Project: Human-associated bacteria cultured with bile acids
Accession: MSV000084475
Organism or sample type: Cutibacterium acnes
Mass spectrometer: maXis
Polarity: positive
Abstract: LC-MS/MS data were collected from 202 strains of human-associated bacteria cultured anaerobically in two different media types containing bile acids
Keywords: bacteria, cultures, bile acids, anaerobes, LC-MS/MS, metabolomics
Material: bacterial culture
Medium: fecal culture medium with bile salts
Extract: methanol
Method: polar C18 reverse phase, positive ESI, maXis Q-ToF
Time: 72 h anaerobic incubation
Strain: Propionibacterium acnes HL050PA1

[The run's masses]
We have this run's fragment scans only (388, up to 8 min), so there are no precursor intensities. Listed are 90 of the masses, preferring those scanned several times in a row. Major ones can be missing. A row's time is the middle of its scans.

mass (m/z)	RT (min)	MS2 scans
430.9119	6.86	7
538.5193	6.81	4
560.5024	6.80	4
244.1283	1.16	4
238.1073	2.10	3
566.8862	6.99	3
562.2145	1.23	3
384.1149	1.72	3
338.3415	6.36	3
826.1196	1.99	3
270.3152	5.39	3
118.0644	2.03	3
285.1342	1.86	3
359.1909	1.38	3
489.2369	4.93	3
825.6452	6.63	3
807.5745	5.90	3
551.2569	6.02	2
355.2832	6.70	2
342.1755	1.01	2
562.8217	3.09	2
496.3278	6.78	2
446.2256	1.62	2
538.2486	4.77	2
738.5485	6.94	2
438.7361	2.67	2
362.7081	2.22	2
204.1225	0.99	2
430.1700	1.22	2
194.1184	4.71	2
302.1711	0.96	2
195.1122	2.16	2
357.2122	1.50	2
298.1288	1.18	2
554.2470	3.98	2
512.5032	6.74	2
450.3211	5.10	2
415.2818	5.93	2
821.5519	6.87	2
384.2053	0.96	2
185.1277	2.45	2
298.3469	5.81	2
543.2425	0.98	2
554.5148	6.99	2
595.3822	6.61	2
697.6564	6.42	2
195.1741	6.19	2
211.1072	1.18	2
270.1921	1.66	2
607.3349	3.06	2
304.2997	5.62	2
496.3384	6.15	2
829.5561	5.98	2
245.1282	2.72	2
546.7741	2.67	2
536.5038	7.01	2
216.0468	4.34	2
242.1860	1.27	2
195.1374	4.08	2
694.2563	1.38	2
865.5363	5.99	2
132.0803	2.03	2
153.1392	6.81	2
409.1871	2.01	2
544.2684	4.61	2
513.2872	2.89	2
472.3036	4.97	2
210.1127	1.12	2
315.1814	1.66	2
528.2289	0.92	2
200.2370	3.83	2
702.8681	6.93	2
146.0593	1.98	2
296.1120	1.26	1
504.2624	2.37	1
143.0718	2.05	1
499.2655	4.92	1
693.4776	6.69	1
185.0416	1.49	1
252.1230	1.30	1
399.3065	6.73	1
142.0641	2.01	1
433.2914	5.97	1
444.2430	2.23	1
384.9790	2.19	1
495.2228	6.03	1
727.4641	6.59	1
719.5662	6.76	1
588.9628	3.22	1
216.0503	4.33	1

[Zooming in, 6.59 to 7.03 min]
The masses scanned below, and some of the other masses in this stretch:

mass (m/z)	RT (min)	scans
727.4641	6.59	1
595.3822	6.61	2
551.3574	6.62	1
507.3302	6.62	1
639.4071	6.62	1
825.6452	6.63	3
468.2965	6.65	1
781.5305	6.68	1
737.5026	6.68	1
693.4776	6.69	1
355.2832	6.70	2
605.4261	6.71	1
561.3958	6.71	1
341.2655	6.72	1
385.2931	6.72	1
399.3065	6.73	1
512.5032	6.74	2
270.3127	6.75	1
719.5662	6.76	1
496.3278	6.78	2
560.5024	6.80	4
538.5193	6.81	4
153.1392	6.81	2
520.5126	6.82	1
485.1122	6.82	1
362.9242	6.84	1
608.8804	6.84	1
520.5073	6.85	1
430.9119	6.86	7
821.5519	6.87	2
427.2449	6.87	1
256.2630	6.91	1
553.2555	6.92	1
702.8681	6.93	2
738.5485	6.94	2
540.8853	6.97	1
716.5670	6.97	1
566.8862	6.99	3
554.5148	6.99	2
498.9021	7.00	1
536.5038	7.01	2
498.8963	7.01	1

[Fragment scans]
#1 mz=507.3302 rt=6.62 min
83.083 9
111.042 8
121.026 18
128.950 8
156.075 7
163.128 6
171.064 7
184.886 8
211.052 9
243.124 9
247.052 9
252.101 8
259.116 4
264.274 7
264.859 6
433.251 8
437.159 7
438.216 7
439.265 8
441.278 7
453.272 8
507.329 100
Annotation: Ion formula probably C29H47O7+. A better scan would help confirm this.

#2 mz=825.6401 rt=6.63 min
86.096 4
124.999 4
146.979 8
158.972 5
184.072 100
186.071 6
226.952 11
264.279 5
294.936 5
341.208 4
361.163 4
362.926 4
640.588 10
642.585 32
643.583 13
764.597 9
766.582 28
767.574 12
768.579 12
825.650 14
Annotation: Ion formula probably C45H91N2NaO7P+. A better scan would help confirm this. (p = 0.75).
Peaks: 825.650 C45H91N2NaO7P+ (precursor); 86.096 C5H12N+

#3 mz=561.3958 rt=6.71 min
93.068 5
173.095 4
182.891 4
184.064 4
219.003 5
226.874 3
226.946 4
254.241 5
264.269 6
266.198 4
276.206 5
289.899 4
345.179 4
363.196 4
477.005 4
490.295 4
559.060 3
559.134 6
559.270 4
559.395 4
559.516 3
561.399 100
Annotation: Ion formula probably C28H58NaO9+. A better scan would help confirm this.

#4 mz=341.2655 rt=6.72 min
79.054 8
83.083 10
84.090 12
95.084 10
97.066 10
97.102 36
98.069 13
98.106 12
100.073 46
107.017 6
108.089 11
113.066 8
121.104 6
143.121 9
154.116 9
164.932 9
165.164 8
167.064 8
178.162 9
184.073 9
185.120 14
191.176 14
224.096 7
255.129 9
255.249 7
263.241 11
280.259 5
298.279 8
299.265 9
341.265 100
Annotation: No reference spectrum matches. Formula: undetermined. Small ions: 79.054 C6H7+.

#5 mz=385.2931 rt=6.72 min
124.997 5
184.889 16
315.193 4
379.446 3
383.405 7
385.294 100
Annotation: Likely siloxane background ion. A better scan would help confirm this. (p = 0.90)

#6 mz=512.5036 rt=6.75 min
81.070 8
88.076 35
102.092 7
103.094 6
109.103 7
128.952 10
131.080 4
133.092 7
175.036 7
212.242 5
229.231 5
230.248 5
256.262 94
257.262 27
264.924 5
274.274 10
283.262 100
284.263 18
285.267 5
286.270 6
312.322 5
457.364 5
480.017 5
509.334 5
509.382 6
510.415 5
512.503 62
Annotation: Composition C32H66NO3+; not identified further. A better scan would help confirm this. (p = 0.96).
Peaks: 512.503 C32H66NO3+ (precursor); 283.262 C18H35O2+; 274.274 C16H36NO2+; 256.262 C16H34NO+; 230.248 C14H32NO+; 88.076 C4H10NO+; 81.070 C6H9+

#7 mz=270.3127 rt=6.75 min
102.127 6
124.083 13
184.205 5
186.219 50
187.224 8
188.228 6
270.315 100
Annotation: Ion formula probably C18H40N+.

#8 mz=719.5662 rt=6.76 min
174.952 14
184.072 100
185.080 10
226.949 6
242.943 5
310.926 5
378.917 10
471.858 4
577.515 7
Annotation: A weak lead: SM 34:1;O3, C39H79N2O7P, [M+H]+. A better scan would help confirm this. (p = 0.67).
Peaks: 185.080 C9H13O4+; 184.072 C5H15NO4P+

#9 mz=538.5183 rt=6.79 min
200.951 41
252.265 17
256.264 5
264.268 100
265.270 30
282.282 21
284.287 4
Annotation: Composition C34H68NO3+; not identified further. A better scan would help confirm this.

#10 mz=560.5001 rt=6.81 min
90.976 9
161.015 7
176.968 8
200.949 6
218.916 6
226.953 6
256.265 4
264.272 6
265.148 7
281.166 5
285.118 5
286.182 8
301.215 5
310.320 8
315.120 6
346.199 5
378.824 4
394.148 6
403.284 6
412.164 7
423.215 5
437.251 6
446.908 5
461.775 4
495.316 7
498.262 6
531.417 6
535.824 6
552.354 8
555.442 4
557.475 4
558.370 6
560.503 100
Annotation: Composition C34H67NNaO3+; not identified further. Another ion of the same compound would help confirm this.

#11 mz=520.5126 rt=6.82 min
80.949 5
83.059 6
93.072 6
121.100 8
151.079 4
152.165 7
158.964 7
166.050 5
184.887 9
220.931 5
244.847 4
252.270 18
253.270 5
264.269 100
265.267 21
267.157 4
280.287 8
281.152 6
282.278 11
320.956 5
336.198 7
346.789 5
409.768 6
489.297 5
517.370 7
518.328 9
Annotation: Composition C34H66NO2+; not identified further. A better scan would help confirm this. (p = 0.96).
Peaks: 282.278 C18H36NO+; 264.269 C18H34N+; 121.100 C9H13+

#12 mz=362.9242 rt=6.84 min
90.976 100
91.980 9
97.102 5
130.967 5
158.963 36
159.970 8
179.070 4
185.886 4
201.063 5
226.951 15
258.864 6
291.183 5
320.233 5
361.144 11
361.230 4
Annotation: Likely salt cluster ion. (p = 0.80)

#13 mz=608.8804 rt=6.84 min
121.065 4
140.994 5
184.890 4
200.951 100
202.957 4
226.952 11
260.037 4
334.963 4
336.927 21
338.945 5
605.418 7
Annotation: Likely inorganic or metal-containing ion. (p = 0.80)

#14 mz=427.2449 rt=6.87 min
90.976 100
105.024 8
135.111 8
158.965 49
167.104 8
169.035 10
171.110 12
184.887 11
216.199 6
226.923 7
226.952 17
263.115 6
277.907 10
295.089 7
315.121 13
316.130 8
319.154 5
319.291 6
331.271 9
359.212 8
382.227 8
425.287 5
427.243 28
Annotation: Ion formula probably C24H36NaO5+. A better scan would help confirm this. Much of the strong signal is not assigned to this ion.

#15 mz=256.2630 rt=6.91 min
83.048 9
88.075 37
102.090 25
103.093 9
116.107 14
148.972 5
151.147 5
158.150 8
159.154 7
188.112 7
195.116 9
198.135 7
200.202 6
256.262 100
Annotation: C16H34NO+; most likely C16H33NO as [M+H]+. No structure assigned.

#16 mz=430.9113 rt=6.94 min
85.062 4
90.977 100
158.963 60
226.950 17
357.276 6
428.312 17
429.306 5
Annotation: Likely salt cluster ion. (p = 0.80)

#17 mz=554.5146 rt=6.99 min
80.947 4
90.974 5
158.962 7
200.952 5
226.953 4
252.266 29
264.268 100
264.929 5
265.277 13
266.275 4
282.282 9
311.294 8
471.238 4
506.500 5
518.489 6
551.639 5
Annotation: Probably Cer 34:1;O3, C34H67NO4, as [M+H]+. A better scan would help confirm this. (p = 0.71).
Peaks: 518.489 C34H64NO2+ (2 H2O lost); 311.294 C20H39O2+; 264.268 C18H34N+

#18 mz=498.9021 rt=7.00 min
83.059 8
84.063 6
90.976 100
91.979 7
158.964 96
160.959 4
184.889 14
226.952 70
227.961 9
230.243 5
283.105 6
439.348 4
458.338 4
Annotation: Likely salt cluster ion. (p = 0.96)

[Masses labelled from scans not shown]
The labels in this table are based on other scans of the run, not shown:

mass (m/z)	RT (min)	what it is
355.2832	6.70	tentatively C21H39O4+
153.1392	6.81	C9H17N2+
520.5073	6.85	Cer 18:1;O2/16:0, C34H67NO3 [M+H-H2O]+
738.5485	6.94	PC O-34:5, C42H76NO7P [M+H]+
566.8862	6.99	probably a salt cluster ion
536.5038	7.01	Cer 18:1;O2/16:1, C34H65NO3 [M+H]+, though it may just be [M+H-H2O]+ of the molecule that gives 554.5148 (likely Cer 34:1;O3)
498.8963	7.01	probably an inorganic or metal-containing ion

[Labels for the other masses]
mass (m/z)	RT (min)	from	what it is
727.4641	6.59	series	probably a PEG-type polymer or detergent, in a series with steps of C2H4O
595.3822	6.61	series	probably a PEG-type polymer or detergent, in a series with steps of C2H4O
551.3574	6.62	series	probably a PEG-type polymer or detergent, in a series with steps of C2H4O
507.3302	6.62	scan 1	tentatively C29H47O7+, in a PEG-type series, so probably a contaminant
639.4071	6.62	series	probably a PEG-type polymer or detergent, in a series with steps of C2H4O
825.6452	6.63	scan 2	tentatively C45H91N2NaO7P+
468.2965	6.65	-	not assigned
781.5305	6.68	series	probably a PEG-type polymer or detergent, in a series with steps of C2H4O
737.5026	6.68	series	probably a PEG-type polymer or detergent, in a series with steps of C2H4O
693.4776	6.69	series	probably a PEG-type polymer or detergent, in a series with steps of C2H4O
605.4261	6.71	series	probably a PEG-type polymer or detergent, in a series with steps of C2H4O
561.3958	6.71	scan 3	tentatively C28H58NaO9+, in a PEG-type series, so probably a contaminant
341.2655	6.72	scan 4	not assigned
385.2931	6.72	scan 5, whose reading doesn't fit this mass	not assigned
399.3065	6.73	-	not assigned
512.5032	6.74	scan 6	probably C32H66NO3+
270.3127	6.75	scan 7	tentatively C18H40N+
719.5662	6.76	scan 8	tentatively SM 34:1;O3, C39H79N2O7P [M+H]+
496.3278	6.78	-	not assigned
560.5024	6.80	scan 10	probably C34H67NNaO3+
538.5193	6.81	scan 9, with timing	probably [M+H]+ of the molecule that gives 520.5073 (Cer 18:1;O2/16:0)
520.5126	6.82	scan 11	probably C34H66NO2+
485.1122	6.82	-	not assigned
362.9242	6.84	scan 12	probably a salt cluster ion
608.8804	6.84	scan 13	probably an inorganic or metal-containing ion
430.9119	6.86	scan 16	probably a salt cluster ion
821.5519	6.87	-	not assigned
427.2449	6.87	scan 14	tentatively C24H36NaO5+ (the spectrum may be mixed)
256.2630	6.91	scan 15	probably C16H33NO [M+H]+
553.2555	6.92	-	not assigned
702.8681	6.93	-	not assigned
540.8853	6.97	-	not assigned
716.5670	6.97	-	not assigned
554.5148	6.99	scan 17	likely Cer 34:1;O3, C34H67NO4 [M+H]+
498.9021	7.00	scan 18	probably a salt cluster ion

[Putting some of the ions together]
- At 6.85 min, 2 masses probably come from one molecule, Cer 18:1;O2/16:0 (C34H67NO3): 520.5073 [M+H-H2O]+ and 538.5193 [M+H]+.